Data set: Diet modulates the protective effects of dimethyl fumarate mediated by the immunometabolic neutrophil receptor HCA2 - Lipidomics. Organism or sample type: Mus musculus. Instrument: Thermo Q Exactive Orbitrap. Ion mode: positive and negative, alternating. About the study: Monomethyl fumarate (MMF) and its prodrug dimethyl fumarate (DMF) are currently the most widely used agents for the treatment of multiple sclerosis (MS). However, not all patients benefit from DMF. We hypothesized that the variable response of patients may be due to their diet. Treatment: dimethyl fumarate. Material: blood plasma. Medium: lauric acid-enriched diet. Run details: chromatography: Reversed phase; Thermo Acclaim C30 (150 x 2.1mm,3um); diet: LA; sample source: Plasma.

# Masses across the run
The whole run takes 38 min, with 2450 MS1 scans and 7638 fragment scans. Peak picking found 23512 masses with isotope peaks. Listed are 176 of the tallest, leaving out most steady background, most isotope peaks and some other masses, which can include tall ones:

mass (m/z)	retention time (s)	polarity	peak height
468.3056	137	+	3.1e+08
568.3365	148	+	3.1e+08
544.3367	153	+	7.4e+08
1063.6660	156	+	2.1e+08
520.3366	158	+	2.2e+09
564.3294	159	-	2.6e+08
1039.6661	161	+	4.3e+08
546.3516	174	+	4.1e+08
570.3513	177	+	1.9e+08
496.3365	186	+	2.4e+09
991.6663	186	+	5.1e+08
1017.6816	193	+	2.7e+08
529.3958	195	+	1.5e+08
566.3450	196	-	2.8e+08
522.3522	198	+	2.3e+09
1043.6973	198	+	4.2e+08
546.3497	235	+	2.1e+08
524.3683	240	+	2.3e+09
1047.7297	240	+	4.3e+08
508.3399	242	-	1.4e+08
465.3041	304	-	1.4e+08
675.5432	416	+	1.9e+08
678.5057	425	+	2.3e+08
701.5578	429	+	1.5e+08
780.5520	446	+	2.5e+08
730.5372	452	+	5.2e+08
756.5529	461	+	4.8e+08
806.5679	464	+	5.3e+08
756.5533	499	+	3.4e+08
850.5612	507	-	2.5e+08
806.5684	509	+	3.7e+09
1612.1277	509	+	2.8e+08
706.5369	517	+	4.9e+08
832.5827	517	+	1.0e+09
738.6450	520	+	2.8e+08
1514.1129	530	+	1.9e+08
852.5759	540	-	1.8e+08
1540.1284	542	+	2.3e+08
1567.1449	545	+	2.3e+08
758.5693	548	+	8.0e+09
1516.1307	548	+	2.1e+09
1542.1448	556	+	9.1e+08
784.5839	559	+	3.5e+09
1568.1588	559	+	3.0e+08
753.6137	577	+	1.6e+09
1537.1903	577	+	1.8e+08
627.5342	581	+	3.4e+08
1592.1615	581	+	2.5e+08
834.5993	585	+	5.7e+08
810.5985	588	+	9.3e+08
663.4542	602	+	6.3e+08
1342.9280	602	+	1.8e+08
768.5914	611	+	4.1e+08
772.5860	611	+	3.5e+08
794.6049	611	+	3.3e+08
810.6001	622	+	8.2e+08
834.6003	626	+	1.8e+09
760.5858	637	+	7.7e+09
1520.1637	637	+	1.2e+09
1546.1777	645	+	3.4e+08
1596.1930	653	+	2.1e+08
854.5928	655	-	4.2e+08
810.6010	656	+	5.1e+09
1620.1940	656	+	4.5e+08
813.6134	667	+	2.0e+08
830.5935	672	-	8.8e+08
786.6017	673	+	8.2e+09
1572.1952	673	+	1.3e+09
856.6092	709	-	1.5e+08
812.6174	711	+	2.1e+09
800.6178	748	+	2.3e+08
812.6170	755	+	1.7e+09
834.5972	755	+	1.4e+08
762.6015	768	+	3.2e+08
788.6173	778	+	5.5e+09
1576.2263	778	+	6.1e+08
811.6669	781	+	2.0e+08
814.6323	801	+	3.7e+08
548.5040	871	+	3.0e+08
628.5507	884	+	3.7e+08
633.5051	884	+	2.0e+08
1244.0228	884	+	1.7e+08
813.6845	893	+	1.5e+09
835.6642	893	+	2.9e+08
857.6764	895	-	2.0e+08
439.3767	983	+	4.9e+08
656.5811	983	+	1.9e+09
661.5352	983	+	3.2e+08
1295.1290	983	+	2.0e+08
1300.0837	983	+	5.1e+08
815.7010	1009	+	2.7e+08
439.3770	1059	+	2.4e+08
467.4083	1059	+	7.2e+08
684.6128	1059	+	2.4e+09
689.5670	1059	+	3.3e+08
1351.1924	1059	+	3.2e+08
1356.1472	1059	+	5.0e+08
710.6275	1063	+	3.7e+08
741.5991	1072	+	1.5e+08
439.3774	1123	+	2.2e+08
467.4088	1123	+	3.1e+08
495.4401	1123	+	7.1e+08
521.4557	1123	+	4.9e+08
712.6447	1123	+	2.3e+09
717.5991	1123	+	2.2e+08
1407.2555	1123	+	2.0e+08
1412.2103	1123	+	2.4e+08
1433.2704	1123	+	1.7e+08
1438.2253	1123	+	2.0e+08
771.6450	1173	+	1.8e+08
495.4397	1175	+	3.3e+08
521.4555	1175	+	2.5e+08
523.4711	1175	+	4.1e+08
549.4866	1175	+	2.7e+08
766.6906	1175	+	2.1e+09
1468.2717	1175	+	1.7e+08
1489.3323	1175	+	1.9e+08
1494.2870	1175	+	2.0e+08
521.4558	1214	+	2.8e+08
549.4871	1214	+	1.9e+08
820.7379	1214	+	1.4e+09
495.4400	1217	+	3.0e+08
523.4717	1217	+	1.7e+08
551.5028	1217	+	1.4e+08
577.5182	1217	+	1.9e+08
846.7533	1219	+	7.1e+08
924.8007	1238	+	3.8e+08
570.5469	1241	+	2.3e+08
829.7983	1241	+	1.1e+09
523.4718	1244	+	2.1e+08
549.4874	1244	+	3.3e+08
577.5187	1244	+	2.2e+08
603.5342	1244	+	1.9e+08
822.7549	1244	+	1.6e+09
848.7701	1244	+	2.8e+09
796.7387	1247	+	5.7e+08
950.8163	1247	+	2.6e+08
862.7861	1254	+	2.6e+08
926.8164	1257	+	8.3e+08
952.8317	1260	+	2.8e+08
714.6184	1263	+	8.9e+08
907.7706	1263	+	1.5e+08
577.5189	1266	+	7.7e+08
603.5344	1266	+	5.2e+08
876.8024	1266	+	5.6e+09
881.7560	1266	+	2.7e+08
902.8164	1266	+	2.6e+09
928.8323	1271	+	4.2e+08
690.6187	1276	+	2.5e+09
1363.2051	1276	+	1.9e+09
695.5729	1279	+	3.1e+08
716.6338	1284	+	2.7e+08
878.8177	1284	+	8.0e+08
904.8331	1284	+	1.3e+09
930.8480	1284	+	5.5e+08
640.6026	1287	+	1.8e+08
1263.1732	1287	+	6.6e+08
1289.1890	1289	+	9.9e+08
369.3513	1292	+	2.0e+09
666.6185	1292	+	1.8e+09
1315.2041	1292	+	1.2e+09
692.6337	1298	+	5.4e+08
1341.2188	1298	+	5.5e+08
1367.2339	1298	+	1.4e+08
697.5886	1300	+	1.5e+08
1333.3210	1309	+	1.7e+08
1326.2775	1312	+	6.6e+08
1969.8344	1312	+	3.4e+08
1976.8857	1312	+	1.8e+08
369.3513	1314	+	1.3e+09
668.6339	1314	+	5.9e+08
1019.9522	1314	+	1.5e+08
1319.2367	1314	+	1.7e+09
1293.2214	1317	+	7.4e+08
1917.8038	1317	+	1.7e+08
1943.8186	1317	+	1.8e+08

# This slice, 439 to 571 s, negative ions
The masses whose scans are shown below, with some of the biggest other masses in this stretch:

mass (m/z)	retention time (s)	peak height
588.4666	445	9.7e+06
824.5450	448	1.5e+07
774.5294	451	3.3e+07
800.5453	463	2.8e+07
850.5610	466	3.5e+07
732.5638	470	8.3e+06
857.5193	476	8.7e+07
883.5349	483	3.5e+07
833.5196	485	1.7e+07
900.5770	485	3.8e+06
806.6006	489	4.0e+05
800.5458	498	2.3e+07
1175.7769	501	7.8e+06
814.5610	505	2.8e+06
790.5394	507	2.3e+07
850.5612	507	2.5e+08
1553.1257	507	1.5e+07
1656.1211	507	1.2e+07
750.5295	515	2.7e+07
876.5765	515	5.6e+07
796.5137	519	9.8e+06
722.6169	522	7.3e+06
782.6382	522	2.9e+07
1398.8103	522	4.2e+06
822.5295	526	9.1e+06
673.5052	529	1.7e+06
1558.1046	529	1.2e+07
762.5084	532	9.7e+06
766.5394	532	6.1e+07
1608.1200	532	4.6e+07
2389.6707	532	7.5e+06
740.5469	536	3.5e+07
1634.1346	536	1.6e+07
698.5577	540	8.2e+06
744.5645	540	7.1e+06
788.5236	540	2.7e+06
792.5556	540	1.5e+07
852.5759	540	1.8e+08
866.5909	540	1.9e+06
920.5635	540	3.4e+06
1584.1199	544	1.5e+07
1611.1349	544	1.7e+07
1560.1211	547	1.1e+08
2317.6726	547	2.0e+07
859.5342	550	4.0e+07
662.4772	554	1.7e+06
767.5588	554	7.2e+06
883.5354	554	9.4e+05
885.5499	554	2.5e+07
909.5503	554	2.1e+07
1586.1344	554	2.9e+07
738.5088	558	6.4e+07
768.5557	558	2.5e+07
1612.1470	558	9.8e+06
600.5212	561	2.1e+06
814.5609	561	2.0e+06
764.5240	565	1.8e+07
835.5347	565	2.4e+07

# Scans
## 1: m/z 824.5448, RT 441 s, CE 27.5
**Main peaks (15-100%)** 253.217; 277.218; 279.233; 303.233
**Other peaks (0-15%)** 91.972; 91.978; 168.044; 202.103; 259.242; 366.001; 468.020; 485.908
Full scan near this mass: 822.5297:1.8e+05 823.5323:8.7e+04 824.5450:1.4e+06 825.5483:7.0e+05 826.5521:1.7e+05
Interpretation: [M+HCOO]- of PC 36:5, C44H78NO8P.

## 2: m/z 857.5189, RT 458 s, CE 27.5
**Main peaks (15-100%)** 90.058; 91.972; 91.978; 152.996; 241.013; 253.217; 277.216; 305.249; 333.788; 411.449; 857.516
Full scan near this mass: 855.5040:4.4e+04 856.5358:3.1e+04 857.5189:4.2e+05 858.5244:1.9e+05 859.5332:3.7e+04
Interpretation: Assigned product ions: 305.249 C20H33O2-, 253.217 C16H29O2-, 241.013 C6H10O8P-. Level 3: PI 16:1_20:3 | C45H79O13P | [M-H]-. Chain lengths come from the fragments; sn-positions and double-bond positions are open.

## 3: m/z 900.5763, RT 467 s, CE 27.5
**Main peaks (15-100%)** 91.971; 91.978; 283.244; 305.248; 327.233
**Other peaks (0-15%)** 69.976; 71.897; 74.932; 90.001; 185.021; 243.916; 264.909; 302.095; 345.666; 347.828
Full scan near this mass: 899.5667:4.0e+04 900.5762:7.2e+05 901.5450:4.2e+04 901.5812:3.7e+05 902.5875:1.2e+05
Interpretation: Assigned ions: 305.248 C20H33O2-, 302.095 C16H17NO3P-, 283.244 C21H31-, 185.021 C4H10O6P-. Composition C51H83NO10P-; not identified further. Likely class: Glycerophospholipids.

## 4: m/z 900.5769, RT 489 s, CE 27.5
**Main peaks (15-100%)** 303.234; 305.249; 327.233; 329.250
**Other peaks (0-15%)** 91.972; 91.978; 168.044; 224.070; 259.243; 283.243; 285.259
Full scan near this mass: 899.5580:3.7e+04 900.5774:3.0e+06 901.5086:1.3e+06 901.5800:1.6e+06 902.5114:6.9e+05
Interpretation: Assigned product ions: 329.250 C22H33O2-, 305.249 C20H33O2-, 303.234 C20H31O2-, 283.243 C21H31-. Level 3: PC 42:9 | C50H82NO8P | [M+HCOO]-. Only the total of carbons and double bonds is known.

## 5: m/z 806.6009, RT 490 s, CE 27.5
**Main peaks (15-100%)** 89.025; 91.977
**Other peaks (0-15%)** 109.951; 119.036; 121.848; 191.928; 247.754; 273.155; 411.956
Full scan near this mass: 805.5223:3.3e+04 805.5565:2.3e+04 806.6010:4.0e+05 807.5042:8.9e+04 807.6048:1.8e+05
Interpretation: Likely the lipid HexCer 36:0;O4 (C42H83NO10, [M+HCOO]-).

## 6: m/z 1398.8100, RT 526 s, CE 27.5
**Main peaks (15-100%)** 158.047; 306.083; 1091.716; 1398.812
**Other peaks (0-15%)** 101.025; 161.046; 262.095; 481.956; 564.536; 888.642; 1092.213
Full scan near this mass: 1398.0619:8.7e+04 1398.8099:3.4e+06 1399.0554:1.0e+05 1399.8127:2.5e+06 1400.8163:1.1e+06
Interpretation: Fragments: 306.083 C11H16NO9-, 158.047 C6H8NO4-. Likely formula C67H121N3O27 ([M-H]-, ion C67H120N3O27-).
Possible structures for C67H121N3O27 [M-H]- (probability):
  CCCCCCCCCCCCCC=CC(O)C(COC1OC(CO)C(OC2OC(CO)C(OC3OC(CO)C(O)C(O)C3NC(C)=O)C(OC3(C(=O)O)CC(O)C(NC(=O)CO)C(C(O)C(O)CO)O3)C2O)C(O)C1O)NC(=O)CCCCCCCCCCCCCCCCC (50%)
  GM2 t18:0/18:1, CCCCCCCCC=CCCCCCCCC(=O)NC(COC1OC(CO)C(OC2OC(CO)C(OC3OC(CO)C(O)C(O)C3NC(C)=O)C(OC3(C(=O)O)CC(O)C(NC(C)=O)C(C(O)C(O)CO)O3)C2O)C(O)C1O)C(O)C(O)CCCCCCCCCCCCCC (4%)
  none of these (46%)

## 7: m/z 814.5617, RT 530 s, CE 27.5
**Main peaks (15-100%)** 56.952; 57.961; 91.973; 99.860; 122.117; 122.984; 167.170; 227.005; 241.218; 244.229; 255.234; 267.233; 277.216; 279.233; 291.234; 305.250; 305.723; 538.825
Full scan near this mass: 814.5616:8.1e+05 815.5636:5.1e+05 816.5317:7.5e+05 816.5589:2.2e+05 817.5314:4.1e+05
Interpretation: Peaks explained: 305.250 C20H33O2-, 279.233 C18H31O2-, 267.233 C17H31O2-, 241.218 C15H29O2-. Ion formula probably C44H81NO10P-.

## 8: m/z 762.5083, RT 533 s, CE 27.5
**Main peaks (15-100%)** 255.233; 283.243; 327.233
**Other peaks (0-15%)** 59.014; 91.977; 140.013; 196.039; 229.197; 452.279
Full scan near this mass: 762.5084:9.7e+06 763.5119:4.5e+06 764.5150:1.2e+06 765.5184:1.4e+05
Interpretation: Peaks explained: 283.243 C21H31-, 255.233 C16H31O2-, 229.197 C17H25-, 196.039 C5H11NO5P-, 140.013 C2H7NO4P-, 59.014 C2H3O2-. Level 3: PE 16:0_22:6 | C43H74NO8P | [M-H]-.

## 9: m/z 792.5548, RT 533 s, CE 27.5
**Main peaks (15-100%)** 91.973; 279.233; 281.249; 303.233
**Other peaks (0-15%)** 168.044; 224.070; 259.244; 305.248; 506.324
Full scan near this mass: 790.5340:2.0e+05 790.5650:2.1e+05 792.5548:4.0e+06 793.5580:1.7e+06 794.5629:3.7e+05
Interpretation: Assigned product ions: 303.233 C20H31O2-, 281.249 C18H33O2-. Likely formula C45H80NO8P ([M-H]-, ion C45H79NO8P-). Likely class: Glycerophospholipids.
Possible structures for C45H80NO8P [M-H]- (probability):
  PE-NMe2(18:1(9Z)/20:4(5Z,8Z,11Z,14Z)), CCCCCC=CCC=CCC=CCC=CCCCC(=O)OC(COC(=O)CCCCCCCC=CCCCCCCCC)COP(=O)(O)OCCN(C)C (24%)
  PE-NMe2(20:4(5Z,8Z,11Z,14Z)/18:1(9Z)), CCCCCC=CCC=CCC=CCC=CCCCC(=O)OCC(COP(=O)(O)OCCN(C)C)OC(=O)CCCCCCCC=CCCCCCCCC (14%)
  none of these (62%)

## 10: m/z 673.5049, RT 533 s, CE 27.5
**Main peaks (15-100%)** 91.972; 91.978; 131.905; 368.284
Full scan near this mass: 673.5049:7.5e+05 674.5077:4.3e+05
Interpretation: Likely inorganic or metal-containing ion.

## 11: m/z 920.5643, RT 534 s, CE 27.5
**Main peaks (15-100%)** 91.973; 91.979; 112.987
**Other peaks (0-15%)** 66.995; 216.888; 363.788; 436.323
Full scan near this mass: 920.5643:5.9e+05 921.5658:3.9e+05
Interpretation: Composition C48H84NNaO12P-; not identified further. Another ion of the same compound would help confirm this.

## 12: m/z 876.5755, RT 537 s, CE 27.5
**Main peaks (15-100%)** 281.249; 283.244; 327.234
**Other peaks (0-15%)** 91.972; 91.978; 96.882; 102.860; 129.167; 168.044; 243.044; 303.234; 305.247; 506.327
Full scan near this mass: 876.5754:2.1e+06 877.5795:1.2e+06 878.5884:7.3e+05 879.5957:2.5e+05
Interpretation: Fragments: 303.234 C20H31O2-, 283.244 C21H31-, 281.249 C18H33O2-, 243.044 C10H12O5P-, 168.044 C4H11NO4P-. Composition C49H83NO10P-; not identified further.

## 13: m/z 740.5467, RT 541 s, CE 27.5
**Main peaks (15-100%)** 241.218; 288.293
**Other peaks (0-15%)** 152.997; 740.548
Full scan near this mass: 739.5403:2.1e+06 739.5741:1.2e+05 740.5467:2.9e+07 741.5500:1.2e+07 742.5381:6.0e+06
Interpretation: Tentative formulas, best first: C38H79NO10P- 0.49. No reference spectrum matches.

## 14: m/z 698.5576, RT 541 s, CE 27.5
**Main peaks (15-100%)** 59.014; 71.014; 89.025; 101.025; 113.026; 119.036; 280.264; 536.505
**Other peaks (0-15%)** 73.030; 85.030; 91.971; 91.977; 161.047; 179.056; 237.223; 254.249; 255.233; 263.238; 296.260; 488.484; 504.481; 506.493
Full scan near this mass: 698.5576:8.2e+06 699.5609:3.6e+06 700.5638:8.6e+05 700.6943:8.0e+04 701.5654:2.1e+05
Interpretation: Peaks explained: 536.505 C34H66NO3-, 119.036 C4H7O4-, 101.025 C4H5O3-, 89.025 C3H5O3-, 71.014 C3H3O2-, 59.014 C2H3O2-. [M-H]- of HexCer 34:1;O2, C40H77NO8.

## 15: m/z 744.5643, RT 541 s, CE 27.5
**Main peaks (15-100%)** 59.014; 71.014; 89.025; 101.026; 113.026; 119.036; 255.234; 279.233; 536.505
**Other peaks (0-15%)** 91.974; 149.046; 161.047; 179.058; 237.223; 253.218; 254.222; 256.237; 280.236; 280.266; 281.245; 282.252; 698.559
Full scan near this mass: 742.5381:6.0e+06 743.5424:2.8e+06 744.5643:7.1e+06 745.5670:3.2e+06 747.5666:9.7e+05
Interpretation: Elutes with scan 14, and the two masses fit one molecule, C40H77NO8, as [M-H]- there and [M+HCOO]- here. That would make the ion C41H78NO10-.

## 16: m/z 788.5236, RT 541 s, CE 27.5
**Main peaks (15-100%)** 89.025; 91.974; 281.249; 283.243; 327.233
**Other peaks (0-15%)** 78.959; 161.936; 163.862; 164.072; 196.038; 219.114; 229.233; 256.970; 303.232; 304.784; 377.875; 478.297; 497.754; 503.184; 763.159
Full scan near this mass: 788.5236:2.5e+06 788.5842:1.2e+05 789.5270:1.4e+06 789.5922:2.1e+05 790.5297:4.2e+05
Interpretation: Peaks explained: 303.232 C20H31O2-, 283.243 C21H31-, 281.249 C18H33O2-, 196.038 C5H11NO5P-, 89.025 C3H5O3-, 78.959 O3P-. PE 18:1_22:6, C45H76NO8P, [M-H]-; phosphatidylethanolamine by its class-specific fragments. Chain lengths come from the fragments; sn-positions and double-bond positions are open.

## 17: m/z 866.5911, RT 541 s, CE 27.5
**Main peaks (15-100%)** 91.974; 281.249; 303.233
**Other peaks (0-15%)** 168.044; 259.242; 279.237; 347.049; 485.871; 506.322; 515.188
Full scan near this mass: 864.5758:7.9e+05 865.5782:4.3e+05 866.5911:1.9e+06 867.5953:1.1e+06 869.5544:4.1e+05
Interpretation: Fragment formulas: 303.233 C20H31O2-, 281.249 C18H33O2-, 168.044 C4H11NO4P-. Composition C48H85NO10P-; not identified further. Likely class: Glycerophospholipids.

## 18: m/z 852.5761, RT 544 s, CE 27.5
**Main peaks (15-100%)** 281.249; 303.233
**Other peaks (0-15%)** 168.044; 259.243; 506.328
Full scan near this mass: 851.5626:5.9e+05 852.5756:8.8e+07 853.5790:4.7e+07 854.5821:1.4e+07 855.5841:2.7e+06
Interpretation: Comes out with scan 17, and together they fit one molecule, C46H82NO8P, as [M+CH3COO]- there and [M+HCOO]- here. Peaks explained: 303.233 C20H31O2-, 281.249 C18H33O2-, 259.243 C19H31-. phosphatidylcholine; PC 18:1_20:4; C46H82NO8P; [M+HCOO]-.

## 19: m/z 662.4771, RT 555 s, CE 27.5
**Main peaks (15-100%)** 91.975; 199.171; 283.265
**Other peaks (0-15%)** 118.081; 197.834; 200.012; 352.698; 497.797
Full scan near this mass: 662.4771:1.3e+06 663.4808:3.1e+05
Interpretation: Assigned ions: 283.265 C18H35O2-, 200.012 C7H7NO4P-, 199.171 C12H23O2-. Likely the lipid PE 30:0 (C35H70NO8P, [M-H]-).

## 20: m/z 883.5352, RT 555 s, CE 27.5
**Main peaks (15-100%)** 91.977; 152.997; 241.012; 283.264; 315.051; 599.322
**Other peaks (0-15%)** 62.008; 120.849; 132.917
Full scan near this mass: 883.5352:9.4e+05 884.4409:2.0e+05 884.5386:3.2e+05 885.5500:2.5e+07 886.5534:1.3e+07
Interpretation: Fragment formulas: 599.322 C27H52O12P-, 283.264 C18H35O2-, 152.997 C3H6O5P-. [M-H]- of PI 38:5, C47H81O13P.

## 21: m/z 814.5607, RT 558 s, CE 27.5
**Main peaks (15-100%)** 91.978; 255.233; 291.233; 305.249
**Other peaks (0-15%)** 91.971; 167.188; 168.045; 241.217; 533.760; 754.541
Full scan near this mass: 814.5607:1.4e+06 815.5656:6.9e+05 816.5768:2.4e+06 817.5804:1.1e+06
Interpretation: Fragments: 754.541 C42H77NO8P-, 305.249 C20H33O2-, 291.233 C19H31O2-, 255.233 C16H31O2-, 241.217 C15H29O2-, 168.045 C4H11NO4P-. PC 16:0_19:3, C43H80NO8P, [M+HCOO]-; phosphatidylcholine by its class-specific fragments.

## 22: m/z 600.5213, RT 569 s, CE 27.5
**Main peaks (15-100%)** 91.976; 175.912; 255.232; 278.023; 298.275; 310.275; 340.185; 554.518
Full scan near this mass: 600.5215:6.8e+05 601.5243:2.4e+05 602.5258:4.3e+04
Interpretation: Composition C35H70NO6-; not identified further. Likely class: Sphingolipids.

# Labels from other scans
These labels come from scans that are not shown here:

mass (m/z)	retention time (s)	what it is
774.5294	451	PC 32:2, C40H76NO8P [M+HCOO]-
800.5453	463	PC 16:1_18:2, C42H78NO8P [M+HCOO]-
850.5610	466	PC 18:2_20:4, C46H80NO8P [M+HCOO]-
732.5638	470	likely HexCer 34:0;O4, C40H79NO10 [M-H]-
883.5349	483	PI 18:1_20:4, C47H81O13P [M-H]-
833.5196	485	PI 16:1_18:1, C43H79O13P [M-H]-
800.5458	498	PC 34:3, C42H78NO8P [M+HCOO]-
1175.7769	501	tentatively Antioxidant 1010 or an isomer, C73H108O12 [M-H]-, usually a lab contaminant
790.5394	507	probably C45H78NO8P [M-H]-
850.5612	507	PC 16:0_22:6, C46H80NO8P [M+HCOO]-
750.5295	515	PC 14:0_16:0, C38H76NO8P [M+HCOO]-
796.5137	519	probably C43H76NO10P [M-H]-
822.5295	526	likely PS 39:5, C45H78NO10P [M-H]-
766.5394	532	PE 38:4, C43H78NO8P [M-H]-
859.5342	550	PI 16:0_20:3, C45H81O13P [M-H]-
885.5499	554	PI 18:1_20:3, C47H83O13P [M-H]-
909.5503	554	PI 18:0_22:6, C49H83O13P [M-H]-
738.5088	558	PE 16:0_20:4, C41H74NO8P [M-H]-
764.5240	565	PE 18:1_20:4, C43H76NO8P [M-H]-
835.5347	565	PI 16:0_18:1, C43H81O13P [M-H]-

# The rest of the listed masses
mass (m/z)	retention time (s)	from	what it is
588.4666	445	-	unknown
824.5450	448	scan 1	PC 36:5, C44H78NO8P [M+HCOO]-
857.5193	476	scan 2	PI 16:1_20:3, C45H79O13P [M-H]-
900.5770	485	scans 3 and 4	PC 42:9, C50H82NO8P [M+HCOO]-
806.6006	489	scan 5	likely HexCer 36:0;O4, C42H83NO10 [M+HCOO]-
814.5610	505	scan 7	tentatively C44H81NO10P-
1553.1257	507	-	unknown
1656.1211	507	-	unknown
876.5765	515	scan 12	C49H83NO10P-
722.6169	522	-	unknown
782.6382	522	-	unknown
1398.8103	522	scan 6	probably C67H121N3O27 [M-H]-
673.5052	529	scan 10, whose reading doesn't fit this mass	unknown
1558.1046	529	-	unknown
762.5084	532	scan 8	PE 16:0_22:6, C43H74NO8P [M-H]-
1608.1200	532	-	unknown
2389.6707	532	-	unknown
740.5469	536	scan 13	unknown
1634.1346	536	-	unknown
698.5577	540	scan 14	HexCer 34:1;O2, C40H77NO8 [M-H]-
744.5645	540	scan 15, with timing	probably [M+HCOO]- of the molecule that gives 698.5577 (HexCer 34:1;O2)
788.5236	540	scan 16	PE 18:1_22:6, C45H76NO8P [M-H]-
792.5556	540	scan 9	probably C45H80NO8P [M-H]-
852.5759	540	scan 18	PC 18:1_20:4, C46H82NO8P [M+HCOO]-
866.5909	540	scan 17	C48H85NO10P-
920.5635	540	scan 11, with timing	probably [M+HCOO+HCOONa]- of the molecule that gives 852.5759 (PC 18:1_20:4)
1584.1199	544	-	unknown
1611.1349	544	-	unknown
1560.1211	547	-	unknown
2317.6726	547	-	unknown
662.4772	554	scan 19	likely PE 30:0, C35H70NO8P [M-H]-
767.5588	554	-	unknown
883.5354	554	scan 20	PI 38:5, C47H81O13P [M-H]-
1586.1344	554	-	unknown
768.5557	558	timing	probably [M-H]- of the molecule that gives 814.5609 (PC 16:0_19:3)
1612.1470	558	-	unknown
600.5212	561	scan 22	C35H70NO6-
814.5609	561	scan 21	PC 16:0_19:3, C43H80NO8P [M+HCOO]-

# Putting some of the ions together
- At 540 s, 2 masses probably come from one molecule, PC 18:1_20:4 (C46H82NO8P): 852.5759 [M+HCOO]- and 920.5635 [M+HCOO+HCOONa]-.
- At 540 s, 2 masses probably come from one molecule, HexCer 34:1;O2 (C40H77NO8): 698.5577 [M-H]- and 744.5645 [M+HCOO]-.
- At 561 s, 2 masses probably come from one molecule, PC 16:0_19:3 (C43H80NO8P): 814.5609 [M+HCOO]- and 768.5557 [M-H]-.